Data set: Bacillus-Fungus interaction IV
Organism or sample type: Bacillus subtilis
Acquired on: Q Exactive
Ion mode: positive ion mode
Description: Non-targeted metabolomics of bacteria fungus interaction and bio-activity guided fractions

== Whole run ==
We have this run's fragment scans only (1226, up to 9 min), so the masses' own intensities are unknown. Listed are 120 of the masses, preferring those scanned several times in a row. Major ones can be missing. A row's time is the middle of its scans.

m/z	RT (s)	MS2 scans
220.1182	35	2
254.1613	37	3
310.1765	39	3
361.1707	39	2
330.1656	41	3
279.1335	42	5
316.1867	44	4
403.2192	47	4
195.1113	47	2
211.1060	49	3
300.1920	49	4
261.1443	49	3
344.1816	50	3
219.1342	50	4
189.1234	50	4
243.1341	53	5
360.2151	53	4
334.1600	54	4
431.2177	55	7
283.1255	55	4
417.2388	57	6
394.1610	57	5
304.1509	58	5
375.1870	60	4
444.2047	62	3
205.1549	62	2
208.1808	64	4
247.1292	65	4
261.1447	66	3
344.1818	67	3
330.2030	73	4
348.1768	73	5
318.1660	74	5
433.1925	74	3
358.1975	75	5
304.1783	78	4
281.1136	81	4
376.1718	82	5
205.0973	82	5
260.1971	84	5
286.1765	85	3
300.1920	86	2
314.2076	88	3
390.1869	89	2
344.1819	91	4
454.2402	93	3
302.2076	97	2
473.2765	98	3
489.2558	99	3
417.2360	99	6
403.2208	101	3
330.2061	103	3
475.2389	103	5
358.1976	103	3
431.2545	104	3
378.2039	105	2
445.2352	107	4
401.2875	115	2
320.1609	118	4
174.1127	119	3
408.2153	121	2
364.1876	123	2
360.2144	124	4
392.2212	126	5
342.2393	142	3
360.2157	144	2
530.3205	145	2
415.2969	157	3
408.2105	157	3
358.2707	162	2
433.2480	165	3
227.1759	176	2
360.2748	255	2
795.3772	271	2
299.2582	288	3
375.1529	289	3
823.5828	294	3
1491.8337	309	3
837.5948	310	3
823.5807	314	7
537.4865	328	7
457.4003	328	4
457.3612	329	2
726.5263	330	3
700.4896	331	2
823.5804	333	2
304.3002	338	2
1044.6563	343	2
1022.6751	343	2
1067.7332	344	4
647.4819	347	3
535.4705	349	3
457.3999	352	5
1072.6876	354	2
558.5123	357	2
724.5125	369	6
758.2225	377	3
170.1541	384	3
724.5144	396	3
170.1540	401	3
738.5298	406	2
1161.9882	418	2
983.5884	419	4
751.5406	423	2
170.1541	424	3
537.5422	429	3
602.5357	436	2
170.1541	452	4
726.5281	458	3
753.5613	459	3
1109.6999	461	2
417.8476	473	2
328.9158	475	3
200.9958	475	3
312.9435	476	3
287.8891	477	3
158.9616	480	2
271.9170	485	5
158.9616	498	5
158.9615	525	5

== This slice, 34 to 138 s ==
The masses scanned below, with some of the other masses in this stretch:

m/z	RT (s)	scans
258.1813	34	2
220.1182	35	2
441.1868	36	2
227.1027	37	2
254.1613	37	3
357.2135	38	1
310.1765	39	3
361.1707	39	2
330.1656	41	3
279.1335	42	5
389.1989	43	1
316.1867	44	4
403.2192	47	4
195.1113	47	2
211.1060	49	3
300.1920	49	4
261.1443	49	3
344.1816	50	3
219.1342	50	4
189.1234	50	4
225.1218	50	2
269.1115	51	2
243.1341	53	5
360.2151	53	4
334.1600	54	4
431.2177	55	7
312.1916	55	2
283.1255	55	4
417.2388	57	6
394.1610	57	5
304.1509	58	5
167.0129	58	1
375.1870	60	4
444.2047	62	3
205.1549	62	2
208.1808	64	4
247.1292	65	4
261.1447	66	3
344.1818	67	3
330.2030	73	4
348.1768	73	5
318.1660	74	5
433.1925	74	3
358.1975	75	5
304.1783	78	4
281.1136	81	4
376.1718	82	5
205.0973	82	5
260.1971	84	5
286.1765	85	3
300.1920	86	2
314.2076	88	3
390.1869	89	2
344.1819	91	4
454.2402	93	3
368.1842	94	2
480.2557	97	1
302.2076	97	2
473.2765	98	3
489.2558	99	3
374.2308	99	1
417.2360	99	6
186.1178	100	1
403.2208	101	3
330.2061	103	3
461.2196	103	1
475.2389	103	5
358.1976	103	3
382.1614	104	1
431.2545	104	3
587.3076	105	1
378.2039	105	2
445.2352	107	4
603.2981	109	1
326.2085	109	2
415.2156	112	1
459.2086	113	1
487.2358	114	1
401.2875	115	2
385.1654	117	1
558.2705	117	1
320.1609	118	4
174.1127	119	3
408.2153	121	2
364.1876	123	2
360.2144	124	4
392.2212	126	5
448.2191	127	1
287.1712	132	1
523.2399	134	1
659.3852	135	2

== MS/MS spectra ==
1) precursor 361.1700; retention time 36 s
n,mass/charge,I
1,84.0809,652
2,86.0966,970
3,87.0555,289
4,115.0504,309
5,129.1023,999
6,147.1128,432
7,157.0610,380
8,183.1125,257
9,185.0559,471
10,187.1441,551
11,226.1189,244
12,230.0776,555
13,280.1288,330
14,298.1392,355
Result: Low-mass fragments fit 157.0610 C6H9N2O3+, 147.1128 C6H15N2O2+, 129.1023 C6H13N2O+, 115.0504 C4H7N2O2+, 87.0555 C3H7N2O+, 86.0966 C5H12N+, 84.0809 C5H10N+. Possible markers: 84.0809 (lysine or pipecolate immonium).

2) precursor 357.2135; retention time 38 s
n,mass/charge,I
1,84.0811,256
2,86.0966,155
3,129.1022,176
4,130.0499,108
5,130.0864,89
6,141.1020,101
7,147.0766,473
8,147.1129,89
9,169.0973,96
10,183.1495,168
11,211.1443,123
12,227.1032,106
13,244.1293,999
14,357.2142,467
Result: [M+H]+ of C16H28N4O5; a weak lead is Ile-Pro-Gln, CCC(C)C(N)C(=O)N1CCCC1C(=O)NC(CCC(N)=O)C(=O)O or something close to it.
Annotated peaks:
m/z 357.2142 precursor
m/z 244.1293 C10H18N3O4+ (loss of C6H11NO)
m/z 227.1032 C10H15N2O4+ (loss of C6H14N2O)
m/z 211.1443 C11H19N2O2+ (loss of C5H10N2O3)
m/z 183.1495 C10H19N2O+ (loss of C6H10N2O4)
m/z 169.0973 C8H13N2O2+ (loss of C8H16N2O3)
m/z 147.1129 C6H15N2O2+
m/z 147.0766 C5H11N2O3+
m/z 141.1020 C7H13N2O+
m/z 130.0864 C6H12NO2+
m/z 130.0499 C5H8NO3+
m/z 129.1022 C6H13N2O+
m/z 86.0966 C5H12N+
m/z 84.0811 C5H10N+
Possible structures for C16H28N4O5 [M+H]+ (probability):
Ile-Pro-Gln, CCC(C)C(N)C(=O)N1CCCC1C(=O)NC(CCC(N)=O)C(=O)O 0.38
Leu-Pro-Gln, CC(C)CC(N)C(=O)N1CCCC1C(=O)NC(CCC(N)=O)C(=O)O 0.20
something else 0.42

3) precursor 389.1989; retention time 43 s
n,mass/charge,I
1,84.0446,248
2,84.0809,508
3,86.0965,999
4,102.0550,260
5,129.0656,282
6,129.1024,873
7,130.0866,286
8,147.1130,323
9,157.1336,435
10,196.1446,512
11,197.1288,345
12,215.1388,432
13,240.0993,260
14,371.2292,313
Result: Low-mass fragments fit 157.1336 C8H17N2O+, 147.1130 C6H15N2O2+, 130.0866 C6H12NO2+, 129.1024 C6H13N2O+, 129.0656 C5H9N2O2+, 102.0550 C4H8NO2+, 86.0965 C5H12N+, 84.0809 C5H10N+, 84.0446 C4H6NO+. Possible markers: 86.0965 (leucine or isoleucine immonium), 84.0809 (lysine or pipecolate immonium), 84.0446 (glutamate or glutamine fragment).

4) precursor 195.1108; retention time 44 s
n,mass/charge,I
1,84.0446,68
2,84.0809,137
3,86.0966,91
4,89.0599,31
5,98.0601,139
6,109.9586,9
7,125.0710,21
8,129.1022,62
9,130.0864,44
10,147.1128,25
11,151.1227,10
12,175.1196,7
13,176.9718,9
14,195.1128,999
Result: Best ion formula, uncertain: C10H15N2O2+.
Annotated peaks:
m/z 195.1128 precursor
m/z 151.1227 C9H15N2+ (loss of CO2)
m/z 130.0864 C6H12NO2+ (loss of C4H3N)
m/z 129.1022 C6H13N2O+ (loss of C4H2O)
m/z 125.0710 C6H9N2O+ (loss of C4H6O)
m/z 98.0601 C5H8NO+ (loss of C5H7NO)
m/z 86.0966 C5H12N+ (loss of C5H3NO2)
m/z 84.0809 C5H10N+ (loss of C5H5NO2)
m/z 84.0446 C4H6NO+ (loss of C6H9NO)

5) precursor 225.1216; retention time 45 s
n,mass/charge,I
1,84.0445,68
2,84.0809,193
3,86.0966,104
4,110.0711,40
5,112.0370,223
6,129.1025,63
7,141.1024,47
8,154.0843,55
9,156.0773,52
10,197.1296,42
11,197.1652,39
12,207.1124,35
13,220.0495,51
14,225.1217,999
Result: Ion C9H18N2NaO3+, likely [M+Na]+ of C9H18N2O3; structure open. Class: Carboxylic acids and derivatives.
Annotated peaks:
m/z 225.1217 precursor
m/z 154.0843 C6H13NNaO2+ (loss of C3H5NO)
m/z 141.1024 C7H13N2O+ (loss of C2H5NaO2)
m/z 129.1025 C6H13N2O+ (loss of C3H5NaO2)
m/z 112.0370 C3H7NNaO2+ (loss of C6H11NO)
m/z 86.0966 C5H12N+ (loss of C4H6NNaO3)
m/z 84.0809 C5H10N+ (loss of C4H8NNaO3)
m/z 84.0445 C4H6NO+ (loss of C5H12NNaO2)
Possible structures for C9H18N2O3 [M+Na]+ (probability):
Ala-Leu, CC(C)CC(NC(=O)C(C)N)C(=O)O 0.23
Leu-ala, CC(C)CC(N)C(=O)NC(C)C(=O)O 0.11
Ala-Ile, CCC(C)C(NC(=O)C(C)N)C(=O)O 0.09
H-ile-ala-oh, CCC(C)C(N)C(=O)NC(C)C(=O)O 0.08
something else 0.49

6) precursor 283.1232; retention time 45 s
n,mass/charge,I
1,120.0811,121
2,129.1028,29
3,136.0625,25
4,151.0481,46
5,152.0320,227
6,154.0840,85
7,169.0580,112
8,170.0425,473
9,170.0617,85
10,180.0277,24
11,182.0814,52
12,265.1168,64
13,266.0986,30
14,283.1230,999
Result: Low-mass fragments fit 129.1028 C6H13N2O+, 120.0811 C8H10N+. Possible markers: 120.0811 (phenylalanine immonium).

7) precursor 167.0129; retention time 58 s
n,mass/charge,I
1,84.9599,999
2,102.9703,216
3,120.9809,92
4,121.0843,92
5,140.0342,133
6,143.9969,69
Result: Reads as calcium adduct ion (CaC5H7N2O2+).

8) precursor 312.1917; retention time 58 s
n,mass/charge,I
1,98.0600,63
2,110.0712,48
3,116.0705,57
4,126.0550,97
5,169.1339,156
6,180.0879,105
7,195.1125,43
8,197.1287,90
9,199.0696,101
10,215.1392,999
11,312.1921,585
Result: Likely Pro-Pro-Val, CC(C)C(NC(=O)C1CCCN1C(=O)C1CCCN1)C(=O)O or a close isomer (C15H25N3O4, [M+H]+). Class: Polypeptides.
Annotated peaks:
m/z 312.1921 precursor
m/z 215.1392 C10H19N2O3+ (loss of C5H7NO)
m/z 197.1287 C10H17N2O2+ (loss of C5H9NO2)
m/z 195.1125 C10H15N2O2+ (loss of C5H11NO2)
m/z 169.1339 C9H17N2O+ (loss of C6H9NO3)
m/z 126.0550 C6H8NO2+ (loss of C9H18N2O2)
m/z 116.0705 C5H10NO2+ (loss of C10H16N2O2)
m/z 110.0712 C5H8N3+
m/z 98.0600 C5H8NO+

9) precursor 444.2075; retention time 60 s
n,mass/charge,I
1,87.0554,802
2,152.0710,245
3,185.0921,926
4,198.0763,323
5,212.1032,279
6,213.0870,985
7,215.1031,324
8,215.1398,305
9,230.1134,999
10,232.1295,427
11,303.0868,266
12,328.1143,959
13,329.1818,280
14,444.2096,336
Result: Low-mass fragments fit 152.0710 C8H10NO2+, 87.0554 C3H7N2O+. Formula candidates: C18H30N5O8+, score 0.27.

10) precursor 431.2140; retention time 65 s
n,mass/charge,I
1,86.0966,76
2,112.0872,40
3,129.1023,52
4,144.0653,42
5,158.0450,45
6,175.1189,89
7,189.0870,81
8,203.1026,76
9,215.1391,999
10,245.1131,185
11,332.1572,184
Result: Ion C18H31N4O8+, likely [M+H]+ of C18H30N4O8; structure open.
Annotated peaks:
m/z 332.1572 C14H24N2O7+•
m/z 245.1131 C10H17N2O5+ (loss of C8H14N2O3)
m/z 215.1391 C10H19N2O3+
m/z 203.1026 C8H15N2O4+
m/z 189.0870 C7H13N2O4+
m/z 175.1189 C6H15N4O2+
m/z 158.0450 C6H8NO4+
m/z 144.0653 C6H10NO3+
m/z 129.1023 C6H13N2O+
m/z 112.0872 C5H10N3+
m/z 86.0966 C5H12N+

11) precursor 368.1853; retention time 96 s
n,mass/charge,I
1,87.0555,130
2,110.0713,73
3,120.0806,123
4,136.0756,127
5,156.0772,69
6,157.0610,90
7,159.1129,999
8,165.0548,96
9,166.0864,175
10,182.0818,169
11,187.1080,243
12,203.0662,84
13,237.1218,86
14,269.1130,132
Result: Low-mass fragments fit 159.1129 C7H15N2O2+, 157.0610 C6H9N2O3+, 136.0756 C8H10NO+, 120.0806 C8H10N+, 110.0713 C5H8N3+, 87.0555 C3H7N2O+. Formula candidates: C14H30N3O6S+, score 0.40.

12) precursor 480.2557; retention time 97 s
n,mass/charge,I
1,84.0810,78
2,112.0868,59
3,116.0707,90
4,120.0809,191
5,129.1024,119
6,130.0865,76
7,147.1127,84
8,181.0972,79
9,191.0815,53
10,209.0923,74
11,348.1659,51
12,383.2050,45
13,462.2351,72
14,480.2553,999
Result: Best ion formula, uncertain: C20H38N3O10+. Another ion of the same compound would help confirm this.
Annotated peaks:
m/z 480.2553 precursor
m/z 383.2050 C18H29N3O6+•
m/z 348.1659 C15H26NO8+ (loss of C5H12N2O2)
m/z 209.0923 C10H13N2O3+
m/z 191.0815 C10H11N2O2+
m/z 181.0972 C9H13N2O2+
m/z 147.1127 C6H15N2O2+
m/z 130.0865 C6H12NO2+
m/z 129.1024 C6H13N2O+
m/z 120.0809 C8H10N+
m/z 116.0707 C5H10NO2+
m/z 112.0868 C5H10N3+
m/z 84.0810 C5H10N+

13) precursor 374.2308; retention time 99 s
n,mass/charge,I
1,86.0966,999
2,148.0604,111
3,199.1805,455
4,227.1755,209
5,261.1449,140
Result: [M+H]+ of C17H31N3O6; a weak lead is Ile-Ile-Glu, CCC(C)C(N)C(=O)NC(C(=O)NC(CCC(=O)O)C(=O)O)C(C)CC or something close to it.
Annotated peaks:
m/z 261.1449 C11H21N2O5+ (loss of C6H11NO)
m/z 227.1755 C12H23N2O2+ (loss of C5H9NO4)
m/z 199.1805 C11H23N2O+ (loss of C6H9NO5)
m/z 148.0604 C5H10NO4+
m/z 86.0966 C5H12N+
Possible structures for C17H31N3O6 [M+H]+ (probability):
Ile-Ile-Glu, CCC(C)C(N)C(=O)NC(C(=O)NC(CCC(=O)O)C(=O)O)C(C)CC 0.17
Leu-Leu-Glu, CC(C)CC(N)C(=O)NC(CC(C)C)C(=O)NC(CCC(=O)O)C(=O)O 0.10
Ile-Leu-Glu, CCC(C)C(N)C(=O)NC(CC(C)C)C(=O)NC(CCC(=O)O)C(=O)O 0.07
Leu-Ile-Glu, CCC(C)C(NC(=O)C(N)CC(C)C)C(=O)NC(CCC(=O)O)C(=O)O 0.05
something else 0.61

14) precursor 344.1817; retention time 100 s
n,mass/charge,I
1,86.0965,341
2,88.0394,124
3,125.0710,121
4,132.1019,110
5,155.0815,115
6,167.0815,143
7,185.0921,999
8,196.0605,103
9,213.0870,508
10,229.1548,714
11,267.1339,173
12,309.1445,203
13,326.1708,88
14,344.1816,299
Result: [M+H]+ of C15H25N3O6; a weak lead is Asp-Pro-Ile, CCC(C)C(NC(=O)C1CCCN1C(=O)C(N)CC(=O)O)C(=O)O or something close to it.
Annotated peaks:
m/z 344.1816 precursor
m/z 326.1708 C15H24N3O5+ (loss of H2O)
m/z 309.1445 C15H21N2O5+ (loss of H2O + NH3)
m/z 267.1339 C13H19N2O4+ (loss of C2H7NO2)
m/z 229.1548 C11H21N2O3+ (loss of C4H5NO3)
m/z 213.0870 C9H13N2O4+ (loss of C6H13NO2)
m/z 196.0605 C9H10NO4+ (loss of C6H16N2O2)
m/z 185.0921 C8H13N2O3+ (loss of C7H13NO3)
m/z 167.0815 C8H11N2O2+ (loss of C7H15NO4)
m/z 155.0815 C7H11N2O2+ (loss of C8H15NO4)
m/z 132.1019 C6H14NO2+
m/z 125.0710 C6H9N2O+
m/z 88.0394 C3H6NO2+
m/z 86.0965 C5H12N+
Possible structures for C15H25N3O6 [M+H]+ (probability):
Asp-Pro-Ile, CCC(C)C(NC(=O)C1CCCN1C(=O)C(N)CC(=O)O)C(=O)O 0.34
Asp-Pro-Leu, CC(C)CC(NC(=O)C1CCCN1C(=O)C(N)CC(=O)O)C(=O)O 0.16
something else 0.50

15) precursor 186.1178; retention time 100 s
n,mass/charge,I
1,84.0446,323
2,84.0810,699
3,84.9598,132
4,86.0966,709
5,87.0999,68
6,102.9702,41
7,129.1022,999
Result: No confident match or formula.

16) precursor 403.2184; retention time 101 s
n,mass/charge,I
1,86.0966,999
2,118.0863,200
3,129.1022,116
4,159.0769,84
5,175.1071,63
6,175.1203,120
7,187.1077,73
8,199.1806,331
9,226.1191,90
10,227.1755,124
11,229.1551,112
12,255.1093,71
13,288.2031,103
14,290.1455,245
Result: Ion C17H31N4O7+, likely [M+H]+ of C17H30N4O7; structure open. This scan alone may not settle the call.
Annotated peaks:
m/z 255.1093 C10H15N4O4+ (loss of C7H16O3)
m/z 229.1551 C11H21N2O3+ (loss of C6H10N2O4)
m/z 227.1755 C12H23N2O2+ (loss of C5H8N2O5)
m/z 226.1191 C10H16N3O3+ (loss of C7H15NO4)
m/z 199.1806 C11H23N2O+
m/z 187.1077 C8H15N2O3+
m/z 175.1071 C7H15N2O3+
m/z 159.0769 C6H11N2O3+
m/z 129.1022 C6H13N2O+
m/z 118.0863 C5H12NO2+
m/z 86.0966 C5H12N+

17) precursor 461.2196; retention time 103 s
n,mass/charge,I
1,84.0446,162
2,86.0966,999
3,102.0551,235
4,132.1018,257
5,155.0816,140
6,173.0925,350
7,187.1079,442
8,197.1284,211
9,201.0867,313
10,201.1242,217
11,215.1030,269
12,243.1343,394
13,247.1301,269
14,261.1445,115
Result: Low-mass fragments fit 173.0925 C7H13N2O3+, 155.0816 C7H11N2O2+, 132.1018 C6H14NO2+, 102.0551 C4H8NO2+, 86.0966 C5H12N+, 84.0446 C4H6NO+. Possible markers: 86.0966 (leucine or isoleucine immonium), 84.0446 (glutamate or glutamine fragment).

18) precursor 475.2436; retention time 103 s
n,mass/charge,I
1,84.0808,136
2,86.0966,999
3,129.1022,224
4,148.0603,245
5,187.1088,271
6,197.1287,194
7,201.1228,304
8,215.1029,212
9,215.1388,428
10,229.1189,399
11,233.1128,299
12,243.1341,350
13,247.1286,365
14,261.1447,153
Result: Low-mass fragments fit 129.1022 C6H13N2O+, 86.0966 C5H12N+, 84.0808 C5H10N+. Possible markers: 86.0966 (leucine or isoleucine immonium). Formula candidates: C25H35N2O7+, score 0.39.

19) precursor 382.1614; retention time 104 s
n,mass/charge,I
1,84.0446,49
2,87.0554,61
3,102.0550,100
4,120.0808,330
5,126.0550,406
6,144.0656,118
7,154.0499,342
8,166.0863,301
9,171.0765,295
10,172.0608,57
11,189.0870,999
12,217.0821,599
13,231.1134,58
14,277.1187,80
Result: Likely Ser-Glu-Phe, NC(CO)C(=O)NC(CCC(=O)O)C(=O)NC(Cc1ccccc1)C(=O)O or a close isomer (C17H23N3O7, [M+H]+).
Annotated peaks:
m/z 277.1187 C14H17N2O4+ (loss of C3H7NO3)
m/z 231.1134 C13H15N2O2+ (loss of C4H9NO5)
m/z 217.0821 C8H13N2O5+ (loss of C9H11NO2)
m/z 189.0870 C7H13N2O4+ (loss of C10H11NO3)
m/z 172.0608 C7H10NO4+
m/z 171.0765 C7H11N2O3+
m/z 166.0863 C9H12NO2+
m/z 154.0499 C7H8NO3+
m/z 144.0656 C6H10NO3+
m/z 126.0550 C6H8NO2+
m/z 120.0808 C8H10N+
m/z 102.0550 C4H8NO2+
m/z 87.0554 C3H7N2O+
m/z 84.0446 C4H6NO+

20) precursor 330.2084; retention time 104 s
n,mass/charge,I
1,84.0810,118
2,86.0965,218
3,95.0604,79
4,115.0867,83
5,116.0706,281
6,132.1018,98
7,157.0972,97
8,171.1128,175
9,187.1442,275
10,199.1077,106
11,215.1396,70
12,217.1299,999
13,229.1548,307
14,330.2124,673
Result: Low-mass fragments fit 116.0706 C5H10NO2+, 115.0867 C5H11N2O+, 95.0604 C5H7N2+, 86.0965 C5H12N+, 84.0810 C5H10N+. Possible markers: 86.0965 (leucine or isoleucine immonium).

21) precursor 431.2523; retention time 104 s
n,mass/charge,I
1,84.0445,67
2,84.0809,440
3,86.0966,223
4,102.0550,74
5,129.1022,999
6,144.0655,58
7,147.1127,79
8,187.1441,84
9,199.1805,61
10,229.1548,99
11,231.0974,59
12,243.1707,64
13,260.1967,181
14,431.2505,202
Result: Ion C19H35N4O7+, likely [M+H]+ of C19H34N4O7; structure open. This scan alone may not settle the call.
Annotated peaks:
m/z 431.2505 precursor
m/z 260.1967 C12H26N3O3+ (loss of C7H9NO4)
m/z 243.1707 C12H23N2O3+ (loss of C7H12N2O4)
m/z 231.0974 C9H15N2O5+
m/z 229.1548 C11H21N2O3+
m/z 199.1805 C11H23N2O+
m/z 187.1441 C9H19N2O2+
m/z 147.1127 C6H15N2O2+
m/z 144.0655 C6H10NO3+
m/z 129.1022 C6H13N2O+
m/z 102.0550 C4H8NO2+
m/z 86.0966 C5H12N+
m/z 84.0809 C5H10N+
m/z 84.0445 C4H6NO+

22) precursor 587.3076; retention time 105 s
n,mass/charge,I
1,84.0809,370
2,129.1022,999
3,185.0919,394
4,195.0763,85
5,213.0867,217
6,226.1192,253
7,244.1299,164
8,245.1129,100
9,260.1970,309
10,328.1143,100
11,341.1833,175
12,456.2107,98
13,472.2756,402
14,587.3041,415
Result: Low-mass fragments fit 129.1022 C6H13N2O+, 84.0809 C5H10N+. Possible markers: 84.0809 (lysine or pipecolate immonium).

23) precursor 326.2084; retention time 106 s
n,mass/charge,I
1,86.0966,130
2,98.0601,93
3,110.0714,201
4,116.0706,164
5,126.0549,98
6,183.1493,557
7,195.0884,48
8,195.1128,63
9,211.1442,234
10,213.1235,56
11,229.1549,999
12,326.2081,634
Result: [M+H]+ of C16H27N3O4; a weak lead is Pro-Pro-Ile, CCC(C)C(NC(=O)C1CCCN1C(=O)C1CCCN1)C(=O)O or something close to it. Class: Polypeptides.
Annotated peaks:
m/z 326.2081 precursor
m/z 229.1549 C11H21N2O3+ (loss of C5H7NO)
m/z 213.1235 C10H17N2O3+ (loss of C6H11NO)
m/z 211.1442 C11H19N2O2+ (loss of C5H9NO2)
m/z 195.1128 C10H15N2O2+ (loss of C6H13NO2)
m/z 183.1493 C10H19N2O+ (loss of C6H9NO3)
m/z 126.0549 C6H8NO2+
m/z 116.0706 C5H10NO2+
m/z 110.0714 C5H8N3+
m/z 98.0601 C5H8NO+
m/z 86.0966 C5H12N+
Possible structures for C16H27N3O4 [M+H]+ (probability):
Pro-Pro-Ile, CCC(C)C(NC(=O)C1CCCN1C(=O)C1CCCN1)C(=O)O 0.30
something else 0.70

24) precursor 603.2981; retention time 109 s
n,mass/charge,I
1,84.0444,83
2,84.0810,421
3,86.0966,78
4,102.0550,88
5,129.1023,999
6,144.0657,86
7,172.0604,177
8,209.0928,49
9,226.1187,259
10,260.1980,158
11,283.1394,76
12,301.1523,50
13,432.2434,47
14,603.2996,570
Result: Low-mass fragments fit 144.0657 C6H10NO3+, 129.1023 C6H13N2O+, 102.0550 C4H8NO2+, 86.0966 C5H12N+, 84.0810 C5H10N+, 84.0444 C4H6NO+. Possible markers: 84.0810 (lysine or pipecolate immonium).

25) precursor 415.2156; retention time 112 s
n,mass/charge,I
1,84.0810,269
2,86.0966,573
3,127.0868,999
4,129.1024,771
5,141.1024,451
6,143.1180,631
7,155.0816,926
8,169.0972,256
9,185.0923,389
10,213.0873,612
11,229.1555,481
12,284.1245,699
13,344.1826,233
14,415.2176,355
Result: Low-mass fragments fit 169.0972 C8H13N2O2+, 155.0816 C7H11N2O2+, 143.1180 C7H15N2O+, 141.1024 C7H13N2O+, 129.1024 C6H13N2O+, 127.0868 C6H11N2O+, 86.0966 C5H12N+, 84.0810 C5H10N+. Possible markers: 86.0966 (leucine or isoleucine immonium), 84.0810 (lysine or pipecolate immonium).

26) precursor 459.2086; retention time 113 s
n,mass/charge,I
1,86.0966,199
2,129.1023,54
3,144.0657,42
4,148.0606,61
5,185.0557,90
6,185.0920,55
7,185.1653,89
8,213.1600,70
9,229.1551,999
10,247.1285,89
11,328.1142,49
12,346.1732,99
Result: Low-mass fragments fit 129.1023 C6H13N2O+, 86.0966 C5H12N+. Possible markers: 86.0966 (leucine or isoleucine immonium). Formula candidates: C19H31N4O9+, score 0.20.

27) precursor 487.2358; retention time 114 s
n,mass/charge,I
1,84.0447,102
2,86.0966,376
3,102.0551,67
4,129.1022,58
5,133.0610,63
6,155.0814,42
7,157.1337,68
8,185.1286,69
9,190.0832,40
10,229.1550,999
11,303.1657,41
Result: Low-mass fragments fit 157.1337 C8H17N2O+, 129.1022 C6H13N2O+, 102.0551 C4H8NO2+, 86.0966 C5H12N+, 84.0447 C4H6NO+. Possible markers: 86.0966 (leucine or isoleucine immonium).

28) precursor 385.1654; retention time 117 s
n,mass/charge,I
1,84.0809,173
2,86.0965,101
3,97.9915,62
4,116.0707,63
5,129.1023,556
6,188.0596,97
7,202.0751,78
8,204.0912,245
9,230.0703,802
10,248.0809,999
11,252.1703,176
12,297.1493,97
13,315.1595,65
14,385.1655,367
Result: Low-mass fragments fit 129.1023 C6H13N2O+, 116.0707 C5H10NO2+, 86.0965 C5H12N+, 84.0809 C5H10N+. Possible markers: 84.0809 (lysine or pipecolate immonium).

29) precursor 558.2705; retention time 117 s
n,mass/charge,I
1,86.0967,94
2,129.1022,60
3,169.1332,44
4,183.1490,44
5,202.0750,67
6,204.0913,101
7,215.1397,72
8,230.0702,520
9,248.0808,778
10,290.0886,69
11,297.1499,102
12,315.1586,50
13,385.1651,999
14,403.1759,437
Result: Low-mass fragments fit 129.1022 C6H13N2O+, 86.0967 C5H12N+.

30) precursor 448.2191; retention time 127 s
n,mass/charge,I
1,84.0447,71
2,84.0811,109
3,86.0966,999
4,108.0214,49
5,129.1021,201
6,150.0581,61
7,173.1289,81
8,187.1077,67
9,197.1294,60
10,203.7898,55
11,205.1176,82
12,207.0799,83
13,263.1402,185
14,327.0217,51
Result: Low-mass fragments fit 173.1289 C8H17N2O2+, 86.0966 C5H12N+, 84.0811 C5H10N+, 84.0447 C4H6NO+. Possible markers: 86.0966 (leucine or isoleucine immonium). Formula candidates: C21H30N5O6+, score 0.29.

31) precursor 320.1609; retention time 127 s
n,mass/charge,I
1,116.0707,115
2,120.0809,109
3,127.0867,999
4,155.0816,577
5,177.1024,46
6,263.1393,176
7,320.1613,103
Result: Likely Gly-Pro-Phe, NCC(=O)N1CCCC1C(=O)NC(Cc1ccccc1)C(=O)O or a close isomer (C16H21N3O4, [M+H]+). Class: Polypeptides.
Annotated peaks:
m/z 320.1613 precursor
m/z 263.1393 C14H19N2O3+ (loss of C2H3NO)
m/z 177.1024 C10H13N2O+ (loss of C6H9NO3)
m/z 155.0816 C7H11N2O2+ (loss of C9H11NO2)
m/z 127.0867 C6H11N2O+ (loss of C10H11NO3)
m/z 120.0809 C8H10N+
m/z 116.0707 C5H10NO2+

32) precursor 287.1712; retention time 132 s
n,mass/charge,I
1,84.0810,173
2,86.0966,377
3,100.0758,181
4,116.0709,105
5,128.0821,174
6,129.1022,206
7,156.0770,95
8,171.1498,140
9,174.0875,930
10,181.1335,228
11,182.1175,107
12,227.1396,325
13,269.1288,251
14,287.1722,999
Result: Ion C12H23N4O4+, likely [M+H]+ of C12H22N4O4; structure open. Class: Carboxylic acids and derivatives.
Annotated peaks:
m/z 287.1722 precursor
m/z 227.1396 C11H19N2O3+ (loss of CH4N2O)
m/z 182.1175 C10H16NO2+ (loss of C2H7N3O2)
m/z 181.1335 C10H17N2O+ (loss of C2H6N2O3)
m/z 174.0875 C6H12N3O3+ (loss of C6H11NO)
m/z 171.1498 C9H19N2O+ (loss of C3H4N2O3)
m/z 156.0770 C6H10N3O2+ (loss of C6H13NO2)
m/z 129.1022 C6H13N2O+ (loss of C6H10N2O3)
m/z 128.0821 C5H10N3O+ (loss of C7H13NO3)
m/z 116.0709 C5H10NO2+ (loss of C7H13N3O2)
m/z 100.0758 C5H10NO+ (loss of C7H13N3O3)
m/z 86.0966 C5H12N+
m/z 84.0810 C5H10N+

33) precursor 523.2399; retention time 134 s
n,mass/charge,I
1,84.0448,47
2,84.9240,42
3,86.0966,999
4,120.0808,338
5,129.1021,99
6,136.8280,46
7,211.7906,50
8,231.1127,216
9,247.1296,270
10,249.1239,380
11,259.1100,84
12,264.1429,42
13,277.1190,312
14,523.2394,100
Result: Best ion formula, uncertain: C24H35N4O9+.
Annotated peaks:
m/z 523.2394 precursor
m/z 277.1190 C14H17N2O4+
m/z 249.1239 C13H17N2O3+
m/z 247.1296 C10H19N2O5+
m/z 231.1127 C13H15N2O2+
m/z 129.1021 C6H13N2O+
m/z 120.0808 C8H10N+
m/z 86.0966 C5H12N+
m/z 84.0448 C4H6NO+

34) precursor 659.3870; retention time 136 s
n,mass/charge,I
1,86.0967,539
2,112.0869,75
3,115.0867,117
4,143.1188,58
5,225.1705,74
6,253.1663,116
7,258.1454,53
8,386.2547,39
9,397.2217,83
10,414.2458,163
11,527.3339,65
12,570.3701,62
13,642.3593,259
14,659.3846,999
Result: Ion C27H51N10O9+, likely [M+H]+ of C27H50N10O9; structure open. This scan alone may not settle the call.
Annotated peaks:
m/z 659.3846 precursor
m/z 642.3593 C27H48N9O9+ (loss of NH3)
m/z 253.1663 C12H21N4O2+
m/z 225.1705 C11H21N4O+
m/z 143.1188 C7H15N2O+
m/z 115.0867 C5H11N2O+
m/z 112.0869 C5H10N3+
m/z 86.0967 C5H12N+

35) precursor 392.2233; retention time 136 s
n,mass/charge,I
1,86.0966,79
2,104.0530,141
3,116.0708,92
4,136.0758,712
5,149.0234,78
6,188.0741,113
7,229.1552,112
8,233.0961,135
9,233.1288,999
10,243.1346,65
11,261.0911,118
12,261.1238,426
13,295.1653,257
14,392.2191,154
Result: Low-mass fragments fit 136.0758 C8H10NO+, 116.0708 C5H10NO2+, 86.0966 C5H12N+. Possible markers: 136.0758 (tyrosine immonium).

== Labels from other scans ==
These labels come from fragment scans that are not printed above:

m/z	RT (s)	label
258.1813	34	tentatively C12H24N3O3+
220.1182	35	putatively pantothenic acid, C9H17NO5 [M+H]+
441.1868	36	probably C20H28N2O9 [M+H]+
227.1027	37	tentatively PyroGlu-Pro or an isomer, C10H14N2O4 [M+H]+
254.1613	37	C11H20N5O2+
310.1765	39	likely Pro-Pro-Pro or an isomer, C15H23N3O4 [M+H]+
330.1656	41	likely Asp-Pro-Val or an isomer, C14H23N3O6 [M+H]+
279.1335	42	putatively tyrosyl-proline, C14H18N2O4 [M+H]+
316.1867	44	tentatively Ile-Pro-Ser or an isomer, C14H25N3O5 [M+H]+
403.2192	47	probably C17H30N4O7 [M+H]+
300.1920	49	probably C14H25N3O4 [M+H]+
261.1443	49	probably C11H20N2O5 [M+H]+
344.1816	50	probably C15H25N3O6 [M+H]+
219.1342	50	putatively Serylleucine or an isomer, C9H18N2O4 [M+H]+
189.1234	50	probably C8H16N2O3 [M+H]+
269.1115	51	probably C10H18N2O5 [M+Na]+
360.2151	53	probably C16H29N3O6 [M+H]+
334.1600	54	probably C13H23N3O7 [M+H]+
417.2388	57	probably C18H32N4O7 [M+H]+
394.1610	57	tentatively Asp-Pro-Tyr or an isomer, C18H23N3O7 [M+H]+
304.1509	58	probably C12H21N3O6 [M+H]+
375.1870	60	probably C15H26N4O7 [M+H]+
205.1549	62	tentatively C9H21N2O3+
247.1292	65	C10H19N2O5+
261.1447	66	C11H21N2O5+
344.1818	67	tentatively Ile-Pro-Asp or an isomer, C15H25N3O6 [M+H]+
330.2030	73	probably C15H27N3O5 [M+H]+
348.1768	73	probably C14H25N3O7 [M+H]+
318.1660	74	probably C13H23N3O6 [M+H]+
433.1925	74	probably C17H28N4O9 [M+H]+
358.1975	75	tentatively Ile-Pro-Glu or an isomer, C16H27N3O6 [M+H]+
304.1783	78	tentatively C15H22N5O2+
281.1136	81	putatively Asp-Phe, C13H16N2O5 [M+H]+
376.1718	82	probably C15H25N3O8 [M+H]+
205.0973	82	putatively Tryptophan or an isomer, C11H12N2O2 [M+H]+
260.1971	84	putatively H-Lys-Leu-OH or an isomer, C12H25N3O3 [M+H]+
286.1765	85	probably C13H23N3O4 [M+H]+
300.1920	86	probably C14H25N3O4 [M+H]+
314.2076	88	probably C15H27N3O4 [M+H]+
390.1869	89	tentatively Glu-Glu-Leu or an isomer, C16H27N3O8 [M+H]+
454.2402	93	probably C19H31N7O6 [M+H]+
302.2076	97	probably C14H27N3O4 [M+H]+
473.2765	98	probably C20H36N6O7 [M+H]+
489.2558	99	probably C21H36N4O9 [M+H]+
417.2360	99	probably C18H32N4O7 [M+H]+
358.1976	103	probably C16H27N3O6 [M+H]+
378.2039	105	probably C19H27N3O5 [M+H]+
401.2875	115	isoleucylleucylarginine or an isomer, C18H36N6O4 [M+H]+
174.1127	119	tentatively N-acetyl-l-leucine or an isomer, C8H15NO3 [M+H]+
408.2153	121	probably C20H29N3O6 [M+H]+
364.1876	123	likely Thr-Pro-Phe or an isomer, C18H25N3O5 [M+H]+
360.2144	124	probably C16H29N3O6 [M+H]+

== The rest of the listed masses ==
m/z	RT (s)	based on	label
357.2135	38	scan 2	tentatively Ile-Pro-Gln or an isomer, C16H28N4O5 [M+H]+
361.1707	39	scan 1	no label
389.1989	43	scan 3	no label
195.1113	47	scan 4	tentatively C10H15N2O2+
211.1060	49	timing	probably [M+Na]+ of the molecule that gives 189.1234 (C8H16N2O3)
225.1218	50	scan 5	probably C9H18N2O3 [M+Na]+
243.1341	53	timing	probably [M+H-H2O]+ of the molecule that gives 261.1443 (C11H20N2O5)
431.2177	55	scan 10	probably C18H30N4O8 [M+H]+
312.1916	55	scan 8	likely Pro-Pro-Val or an isomer, C15H25N3O4 [M+H]+
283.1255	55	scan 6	no label
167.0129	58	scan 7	probably a calcium adduct ion
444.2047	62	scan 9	no label
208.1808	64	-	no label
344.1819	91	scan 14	tentatively Asp-Pro-Ile or an isomer, C15H25N3O6 [M+H]+
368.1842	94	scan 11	no label
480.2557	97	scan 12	tentatively C20H38N3O10+
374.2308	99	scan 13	tentatively Ile-Ile-Glu or an isomer, C17H31N3O6 [M+H]+
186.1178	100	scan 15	no label
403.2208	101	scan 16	probably C17H30N4O7 [M+H]+
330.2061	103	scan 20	no label
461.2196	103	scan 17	no label
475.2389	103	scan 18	no label
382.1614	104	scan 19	likely Ser-Glu-Phe or an isomer, C17H23N3O7 [M+H]+
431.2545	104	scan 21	probably C19H34N4O7 [M+H]+
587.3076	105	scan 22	no label
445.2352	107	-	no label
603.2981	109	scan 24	no label
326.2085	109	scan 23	tentatively Pro-Pro-Ile or an isomer, C16H27N3O4 [M+H]+
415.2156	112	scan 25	no label
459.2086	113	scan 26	no label
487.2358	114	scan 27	no label
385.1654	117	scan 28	no label
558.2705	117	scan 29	no label
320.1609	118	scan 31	likely Gly-Pro-Phe or an isomer, C16H21N3O4 [M+H]+
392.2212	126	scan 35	no label
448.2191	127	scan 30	no label
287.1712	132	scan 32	probably C12H22N4O4 [M+H]+
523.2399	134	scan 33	tentatively C24H35N4O9+
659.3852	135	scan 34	probably C27H50N10O9 [M+H]+

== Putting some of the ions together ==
- At 49 s, 2 masses probably come from one molecule, C11H20N2O5: 261.1443 [M+H]+ and 243.1341 [M+H-H2O]+.
- At 50 s, 2 masses probably come from one molecule, C8H16N2O3: 189.1234 [M+H]+ and 211.1060 [M+Na]+.